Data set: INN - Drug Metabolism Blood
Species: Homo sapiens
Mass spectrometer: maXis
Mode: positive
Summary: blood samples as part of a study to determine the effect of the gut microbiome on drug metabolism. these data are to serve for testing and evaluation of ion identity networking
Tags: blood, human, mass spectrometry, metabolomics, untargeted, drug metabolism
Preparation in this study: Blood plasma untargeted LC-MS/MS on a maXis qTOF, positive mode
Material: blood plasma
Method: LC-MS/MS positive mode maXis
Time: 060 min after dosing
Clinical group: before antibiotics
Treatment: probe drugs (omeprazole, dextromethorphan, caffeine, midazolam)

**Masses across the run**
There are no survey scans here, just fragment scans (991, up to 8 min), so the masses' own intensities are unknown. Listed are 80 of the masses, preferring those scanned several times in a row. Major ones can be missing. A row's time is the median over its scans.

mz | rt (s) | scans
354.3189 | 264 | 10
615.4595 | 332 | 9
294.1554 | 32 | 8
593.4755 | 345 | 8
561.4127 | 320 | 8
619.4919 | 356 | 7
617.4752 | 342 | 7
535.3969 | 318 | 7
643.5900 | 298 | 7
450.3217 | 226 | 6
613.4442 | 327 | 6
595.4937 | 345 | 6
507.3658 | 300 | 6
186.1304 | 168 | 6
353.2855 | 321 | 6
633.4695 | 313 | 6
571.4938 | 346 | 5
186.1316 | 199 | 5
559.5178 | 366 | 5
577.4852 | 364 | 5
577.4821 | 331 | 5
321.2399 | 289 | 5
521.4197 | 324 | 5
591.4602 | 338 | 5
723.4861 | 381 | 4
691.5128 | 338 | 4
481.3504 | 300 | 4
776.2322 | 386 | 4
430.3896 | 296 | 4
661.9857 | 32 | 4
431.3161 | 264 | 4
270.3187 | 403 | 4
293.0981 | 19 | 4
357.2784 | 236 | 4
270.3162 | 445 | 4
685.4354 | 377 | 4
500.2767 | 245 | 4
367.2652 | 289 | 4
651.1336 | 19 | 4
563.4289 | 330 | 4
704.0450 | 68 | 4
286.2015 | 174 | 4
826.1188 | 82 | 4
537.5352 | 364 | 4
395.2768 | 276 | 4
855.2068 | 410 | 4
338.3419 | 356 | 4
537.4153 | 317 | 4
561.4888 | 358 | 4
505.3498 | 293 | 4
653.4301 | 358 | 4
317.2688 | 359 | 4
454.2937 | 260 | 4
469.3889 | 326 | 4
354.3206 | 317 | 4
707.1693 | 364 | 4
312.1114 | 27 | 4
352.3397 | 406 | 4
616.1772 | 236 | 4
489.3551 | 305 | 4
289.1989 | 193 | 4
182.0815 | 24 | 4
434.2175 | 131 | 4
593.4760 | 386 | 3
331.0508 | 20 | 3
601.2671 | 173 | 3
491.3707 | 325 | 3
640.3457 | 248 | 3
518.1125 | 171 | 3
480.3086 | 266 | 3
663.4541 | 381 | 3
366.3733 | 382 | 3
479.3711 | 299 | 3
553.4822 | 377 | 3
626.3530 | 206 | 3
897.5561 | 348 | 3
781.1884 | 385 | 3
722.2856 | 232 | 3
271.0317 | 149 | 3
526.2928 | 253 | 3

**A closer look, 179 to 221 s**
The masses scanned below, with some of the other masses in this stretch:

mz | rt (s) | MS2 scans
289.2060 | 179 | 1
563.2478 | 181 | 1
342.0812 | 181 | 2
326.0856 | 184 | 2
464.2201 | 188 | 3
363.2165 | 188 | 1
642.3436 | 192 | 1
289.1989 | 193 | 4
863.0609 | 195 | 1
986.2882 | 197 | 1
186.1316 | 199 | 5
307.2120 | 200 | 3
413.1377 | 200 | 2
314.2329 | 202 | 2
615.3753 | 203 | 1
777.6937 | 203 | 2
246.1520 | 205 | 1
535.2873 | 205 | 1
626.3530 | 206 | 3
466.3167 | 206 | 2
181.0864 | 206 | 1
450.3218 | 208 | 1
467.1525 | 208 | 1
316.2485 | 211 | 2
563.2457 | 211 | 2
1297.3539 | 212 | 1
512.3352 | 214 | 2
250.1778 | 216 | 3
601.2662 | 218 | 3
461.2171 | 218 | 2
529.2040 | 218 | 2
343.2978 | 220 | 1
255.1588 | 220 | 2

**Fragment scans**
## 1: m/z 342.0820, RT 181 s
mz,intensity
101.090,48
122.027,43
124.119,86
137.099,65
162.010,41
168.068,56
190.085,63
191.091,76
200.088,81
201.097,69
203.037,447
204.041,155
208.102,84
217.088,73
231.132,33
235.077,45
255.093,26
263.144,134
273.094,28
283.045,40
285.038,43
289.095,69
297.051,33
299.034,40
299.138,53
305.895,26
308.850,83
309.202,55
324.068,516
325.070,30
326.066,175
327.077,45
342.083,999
[M+H]+ of C18H13ClFN3O, probably alpha-Hydroxymidazolam, OCc1ncc2n1-c1ccc(Cl)cc1C(c1ccccc1F)=NC2.
Peak formulas, by exact mass:
  200.088 C13H11FN+
  283.045 C16H9ClFN2+
  324.068 C18H12ClFN3+
  342.083 precursor
Chance of each structure for C18H13ClFN3O [M+H]+:
  alpha-Hydroxymidazolam, OCc1ncc2n1-c1ccc(Cl)cc1C(c1ccccc1F)=NC2: 79%
  other: 21%

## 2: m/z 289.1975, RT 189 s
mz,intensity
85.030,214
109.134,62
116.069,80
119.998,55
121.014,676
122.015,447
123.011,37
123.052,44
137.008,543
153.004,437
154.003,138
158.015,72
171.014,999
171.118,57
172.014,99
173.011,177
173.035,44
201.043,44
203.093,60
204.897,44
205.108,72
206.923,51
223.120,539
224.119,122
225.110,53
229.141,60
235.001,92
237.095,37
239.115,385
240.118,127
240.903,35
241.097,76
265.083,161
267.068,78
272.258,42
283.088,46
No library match. Formula: undetermined. Fragments with one fitting formula: 85.030 C4H5O2+.

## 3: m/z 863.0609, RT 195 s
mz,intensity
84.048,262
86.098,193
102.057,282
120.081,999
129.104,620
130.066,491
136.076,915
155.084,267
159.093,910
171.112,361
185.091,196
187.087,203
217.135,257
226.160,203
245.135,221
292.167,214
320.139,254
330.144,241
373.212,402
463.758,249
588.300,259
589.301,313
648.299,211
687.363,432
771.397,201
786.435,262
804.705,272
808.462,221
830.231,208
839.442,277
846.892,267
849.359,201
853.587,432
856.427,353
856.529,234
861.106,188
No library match. Formula: undetermined. Fragments with one fitting formula: 129.104 C6H13N2O+, 86.098 C5H12N+. Commonly read as 86.098 (leucine or isoleucine immonium), though other structures fit.

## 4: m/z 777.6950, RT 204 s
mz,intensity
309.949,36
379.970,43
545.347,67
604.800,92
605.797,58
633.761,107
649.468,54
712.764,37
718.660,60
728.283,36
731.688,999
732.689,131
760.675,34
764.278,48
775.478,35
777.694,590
Ion formula C47H94NaO6+; adduct and structure open. A better scan would help confirm this.
Peak formulas, by exact mass:
  731.688 C46H92NaO4+
  777.694 precursor

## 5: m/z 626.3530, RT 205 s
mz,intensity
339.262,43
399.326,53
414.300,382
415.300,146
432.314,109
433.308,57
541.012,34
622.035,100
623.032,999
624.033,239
Likely formula C32H51NO11 ([M+H]+, ion C32H52NO11+). Much of the strong signal is not assigned to this ion.

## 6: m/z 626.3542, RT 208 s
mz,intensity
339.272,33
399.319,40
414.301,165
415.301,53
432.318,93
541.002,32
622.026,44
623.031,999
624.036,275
Likely formula C32H51NO11 ([M+H]+, ion C32H52NO11+). Much of the strong signal is not assigned to this ion.

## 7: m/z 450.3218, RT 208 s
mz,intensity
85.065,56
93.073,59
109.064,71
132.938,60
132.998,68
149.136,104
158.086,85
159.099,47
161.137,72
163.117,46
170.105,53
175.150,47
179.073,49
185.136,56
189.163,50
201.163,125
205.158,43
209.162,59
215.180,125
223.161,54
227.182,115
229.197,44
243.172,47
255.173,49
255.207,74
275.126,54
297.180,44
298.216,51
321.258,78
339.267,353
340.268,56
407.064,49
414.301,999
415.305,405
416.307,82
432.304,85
[M+H]+ of C26H43NO5: Glycoursodeoxycholic acid, CC(CCC(=O)NCC(=O)O)C1CCC2C3C(O)CC4CC(O)CCC4(C)C3CCC12C, or an isomer much like it.
Peak formulas, by exact mass:
  85.065 C5H9O+
  109.064 C7H9O+
  175.150 C13H19+
  189.163 C14H21+
  201.163 C15H21+
  205.158 C14H21O+
  215.180 C16H23+
  227.182 C17H23+
  229.197 C17H25+
  243.172 C17H23O+
  321.258 C24H33+
  339.267 C24H35O+
  414.301 C26H40NO3+

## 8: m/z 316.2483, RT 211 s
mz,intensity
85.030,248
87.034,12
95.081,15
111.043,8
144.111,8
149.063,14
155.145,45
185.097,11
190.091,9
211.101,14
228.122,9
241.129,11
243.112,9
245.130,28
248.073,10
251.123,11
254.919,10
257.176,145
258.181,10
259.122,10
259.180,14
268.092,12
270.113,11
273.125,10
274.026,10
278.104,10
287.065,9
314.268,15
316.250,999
Ion formula C17H34NO4+; adduct and structure open. A better scan would help confirm this.

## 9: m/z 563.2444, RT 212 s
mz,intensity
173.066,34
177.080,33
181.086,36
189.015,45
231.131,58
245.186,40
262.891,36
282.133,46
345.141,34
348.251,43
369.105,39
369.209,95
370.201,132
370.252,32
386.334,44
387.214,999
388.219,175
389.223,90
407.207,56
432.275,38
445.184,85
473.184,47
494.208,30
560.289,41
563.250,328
Tentative composition C27H40NaO11+. A better scan would help confirm this.
Peak formulas, by exact mass:
  189.015 C8H6NaO4+
  245.186 C15H26NaO+
  387.214 C21H32NaO5+
  563.250 precursor

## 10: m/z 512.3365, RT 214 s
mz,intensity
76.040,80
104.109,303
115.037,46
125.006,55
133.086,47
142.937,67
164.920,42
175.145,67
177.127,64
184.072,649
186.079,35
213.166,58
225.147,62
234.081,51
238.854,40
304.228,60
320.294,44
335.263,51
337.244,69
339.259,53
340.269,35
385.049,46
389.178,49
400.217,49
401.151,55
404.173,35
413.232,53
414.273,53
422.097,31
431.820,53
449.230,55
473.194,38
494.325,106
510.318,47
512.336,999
Tentative composition C24H51NO8P+. Likely class: Glycerophospholipids.
Peak formulas, by exact mass:
  76.040 C2H6NO2+
  104.109 C5H14NO+
  115.037 C5H7O3+
  133.086 C6H13O3+
  177.127 C12H17O+
  184.072 C5H15NO4P+
  213.166 C16H21+
  225.147 C13H21O3+
  320.294 C21H38NO+
  413.232 C18H38O8P+
  494.325 C24H49NO7P+
  512.336 precursor

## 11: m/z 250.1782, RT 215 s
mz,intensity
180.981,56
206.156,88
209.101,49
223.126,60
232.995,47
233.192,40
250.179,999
Tentative composition C15H24NO2+. A better scan would help confirm this.

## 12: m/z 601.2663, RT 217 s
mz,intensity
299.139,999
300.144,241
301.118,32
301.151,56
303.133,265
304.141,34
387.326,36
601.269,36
Likely formula C33H36N4O7 ([M+H]+, ion C33H37N4O7+). Likely class: Tetrapyrroles and derivatives.
Peak formulas, by exact mass:
  299.139 C17H19N2O3+
  301.151 C12H21N4O5+
  601.269 precursor

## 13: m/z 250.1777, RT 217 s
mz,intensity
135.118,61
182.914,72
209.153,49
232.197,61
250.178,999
Tentative composition C15H24NO2+. A better scan would help confirm this.

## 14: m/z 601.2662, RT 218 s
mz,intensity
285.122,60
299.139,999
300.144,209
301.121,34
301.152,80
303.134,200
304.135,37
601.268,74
Ion formula C33H37N4O7+; adduct and structure open.
Peak formulas, by exact mass:
  299.139 C17H19N2O3+
  303.134 C16H19N2O4+
  601.268 precursor

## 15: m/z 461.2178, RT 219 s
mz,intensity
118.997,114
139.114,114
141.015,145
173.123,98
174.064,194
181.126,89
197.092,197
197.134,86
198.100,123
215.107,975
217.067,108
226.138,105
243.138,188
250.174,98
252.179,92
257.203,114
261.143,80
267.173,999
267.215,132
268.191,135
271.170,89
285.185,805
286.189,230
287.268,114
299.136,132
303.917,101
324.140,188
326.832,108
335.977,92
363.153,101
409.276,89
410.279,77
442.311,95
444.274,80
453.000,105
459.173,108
Tentative composition C25H33O8+. A better scan would help confirm this.
Peak formulas, by exact mass:
  118.997 C3H3O5+
  197.134 C15H17+
  215.107 C14H15O2+
  217.067 C16H9O+
  243.138 C16H19O2+
  267.173 C19H23O+
  271.170 C18H23O2+
  285.185 C19H25O2+

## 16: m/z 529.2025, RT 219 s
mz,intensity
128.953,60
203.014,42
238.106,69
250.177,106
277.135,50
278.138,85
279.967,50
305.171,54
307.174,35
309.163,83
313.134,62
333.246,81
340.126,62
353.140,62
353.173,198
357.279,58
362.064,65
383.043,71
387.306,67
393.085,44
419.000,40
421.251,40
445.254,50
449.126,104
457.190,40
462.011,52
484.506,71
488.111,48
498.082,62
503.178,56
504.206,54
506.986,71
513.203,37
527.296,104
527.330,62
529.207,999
Tentative composition C26H34NaO10+. A better scan would help confirm this.

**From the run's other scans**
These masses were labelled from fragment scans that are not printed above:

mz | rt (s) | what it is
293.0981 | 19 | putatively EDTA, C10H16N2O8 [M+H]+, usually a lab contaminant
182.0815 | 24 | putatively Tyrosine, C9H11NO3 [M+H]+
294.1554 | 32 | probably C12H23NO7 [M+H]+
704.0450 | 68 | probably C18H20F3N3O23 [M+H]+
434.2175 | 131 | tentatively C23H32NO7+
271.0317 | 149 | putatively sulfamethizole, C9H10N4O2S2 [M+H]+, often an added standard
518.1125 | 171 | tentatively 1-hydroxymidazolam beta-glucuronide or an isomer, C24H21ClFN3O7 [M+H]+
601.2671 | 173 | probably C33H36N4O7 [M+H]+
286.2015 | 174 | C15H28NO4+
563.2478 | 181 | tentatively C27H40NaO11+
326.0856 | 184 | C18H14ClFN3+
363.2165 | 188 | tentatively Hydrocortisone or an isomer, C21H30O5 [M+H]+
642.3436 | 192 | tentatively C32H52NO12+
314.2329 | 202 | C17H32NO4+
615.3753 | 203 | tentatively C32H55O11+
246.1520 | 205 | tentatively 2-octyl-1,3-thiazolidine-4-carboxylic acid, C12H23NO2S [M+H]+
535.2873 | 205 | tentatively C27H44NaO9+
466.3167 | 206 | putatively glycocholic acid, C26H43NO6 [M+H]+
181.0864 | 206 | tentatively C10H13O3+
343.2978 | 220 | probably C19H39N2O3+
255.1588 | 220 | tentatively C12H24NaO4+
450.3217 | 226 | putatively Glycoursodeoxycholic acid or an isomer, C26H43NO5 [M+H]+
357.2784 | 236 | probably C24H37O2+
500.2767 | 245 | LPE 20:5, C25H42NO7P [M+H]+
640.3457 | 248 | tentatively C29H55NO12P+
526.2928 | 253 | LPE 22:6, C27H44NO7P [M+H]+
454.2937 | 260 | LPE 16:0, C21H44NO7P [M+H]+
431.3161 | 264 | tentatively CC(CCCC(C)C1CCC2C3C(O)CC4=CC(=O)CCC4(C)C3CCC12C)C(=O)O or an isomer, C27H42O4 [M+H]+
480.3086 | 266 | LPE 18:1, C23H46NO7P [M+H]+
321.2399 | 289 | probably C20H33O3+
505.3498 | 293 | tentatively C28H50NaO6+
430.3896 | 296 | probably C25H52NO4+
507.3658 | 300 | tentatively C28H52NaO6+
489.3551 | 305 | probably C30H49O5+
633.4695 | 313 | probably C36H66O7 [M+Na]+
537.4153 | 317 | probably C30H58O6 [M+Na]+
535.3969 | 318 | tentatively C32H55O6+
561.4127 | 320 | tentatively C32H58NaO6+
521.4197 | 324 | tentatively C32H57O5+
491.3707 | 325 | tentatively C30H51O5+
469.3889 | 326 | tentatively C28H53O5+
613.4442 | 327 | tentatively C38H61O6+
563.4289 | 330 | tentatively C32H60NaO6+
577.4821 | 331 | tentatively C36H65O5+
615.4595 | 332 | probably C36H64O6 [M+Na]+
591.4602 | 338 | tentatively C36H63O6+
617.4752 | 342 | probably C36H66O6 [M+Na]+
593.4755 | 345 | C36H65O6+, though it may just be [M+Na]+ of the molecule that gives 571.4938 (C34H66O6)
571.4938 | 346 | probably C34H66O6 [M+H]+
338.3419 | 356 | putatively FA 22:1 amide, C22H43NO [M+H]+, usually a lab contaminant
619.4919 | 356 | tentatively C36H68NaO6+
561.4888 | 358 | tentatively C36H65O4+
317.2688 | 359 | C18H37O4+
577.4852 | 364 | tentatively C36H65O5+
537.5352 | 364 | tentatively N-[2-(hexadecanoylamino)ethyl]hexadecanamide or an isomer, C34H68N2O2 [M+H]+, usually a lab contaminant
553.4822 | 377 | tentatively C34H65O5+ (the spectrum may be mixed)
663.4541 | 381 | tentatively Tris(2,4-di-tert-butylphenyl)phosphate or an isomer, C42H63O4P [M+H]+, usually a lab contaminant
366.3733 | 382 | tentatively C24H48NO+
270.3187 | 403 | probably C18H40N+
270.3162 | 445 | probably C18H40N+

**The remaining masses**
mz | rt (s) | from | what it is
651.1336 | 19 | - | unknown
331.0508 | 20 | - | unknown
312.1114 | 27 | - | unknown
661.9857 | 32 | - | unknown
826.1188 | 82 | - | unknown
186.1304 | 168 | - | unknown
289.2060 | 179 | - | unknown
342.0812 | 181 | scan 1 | likely alpha-Hydroxymidazolam, C18H13ClFN3O [M+H]+
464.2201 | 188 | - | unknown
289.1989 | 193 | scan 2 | unknown
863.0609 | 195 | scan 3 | unknown
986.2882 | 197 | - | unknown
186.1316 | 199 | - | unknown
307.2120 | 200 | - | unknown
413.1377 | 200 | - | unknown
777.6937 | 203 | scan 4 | probably C47H94NaO6+
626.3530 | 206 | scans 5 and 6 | probably C32H51NO11 [M+H]+ (the spectrum may be mixed)
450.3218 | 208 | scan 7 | Glycoursodeoxycholic acid or an isomer, C26H43NO5 [M+H]+
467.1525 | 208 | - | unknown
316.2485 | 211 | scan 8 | probably C17H34NO4+
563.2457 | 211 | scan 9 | tentatively C27H40NaO11+
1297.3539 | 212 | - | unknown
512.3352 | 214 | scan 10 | tentatively C24H51NO8P+
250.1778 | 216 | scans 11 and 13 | tentatively C15H24NO2+
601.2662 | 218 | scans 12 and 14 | probably C33H36N4O7 [M+H]+
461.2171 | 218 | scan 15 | tentatively C25H33O8+
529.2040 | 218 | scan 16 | tentatively C26H34NaO10+
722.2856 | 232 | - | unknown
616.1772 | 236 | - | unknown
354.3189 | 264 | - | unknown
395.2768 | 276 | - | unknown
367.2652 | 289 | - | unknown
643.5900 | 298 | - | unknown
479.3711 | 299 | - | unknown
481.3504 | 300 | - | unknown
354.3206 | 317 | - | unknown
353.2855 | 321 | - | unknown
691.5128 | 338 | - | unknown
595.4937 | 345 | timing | probably [M+H]+ of the molecule that gives 617.4752 (C36H66O6)
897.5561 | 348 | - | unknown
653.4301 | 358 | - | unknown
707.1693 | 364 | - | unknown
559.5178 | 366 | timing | probably [M+Na]+ of the molecule that gives 537.5352 (tentatively N-[2-(hexadecanoylamino)ethyl]hexadecanamide or an isomer), usually a lab contaminant
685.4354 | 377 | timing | probably [M+Na]+ of the molecule that gives 663.4541 (tentatively Tris(2,4-di-tert-butylphenyl)phosphate or an isomer), usually a lab contaminant
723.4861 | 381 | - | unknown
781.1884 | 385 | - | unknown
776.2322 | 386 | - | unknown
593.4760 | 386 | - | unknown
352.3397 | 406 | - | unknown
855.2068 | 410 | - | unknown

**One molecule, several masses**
- At 342 s, 2 masses probably come from one molecule, C36H66O6: 617.4752 [M+Na]+ and 595.4937 [M+H]+.
- At 364 s, 2 masses probably come from one molecule, tentatively N-[2-(hexadecanoylamino)ethyl]hexadecanamide or an isomer (C34H68N2O2), usually a lab contaminant: 537.5352 [M+H]+ and 559.5178 [M+Na]+.
- At 381 s, 2 masses probably come from one molecule, tentatively Tris(2,4-di-tert-butylphenyl)phosphate or an isomer (C42H63O4P), usually a lab contaminant: 663.4541 [M+H]+ and 685.4354 [M+Na]+.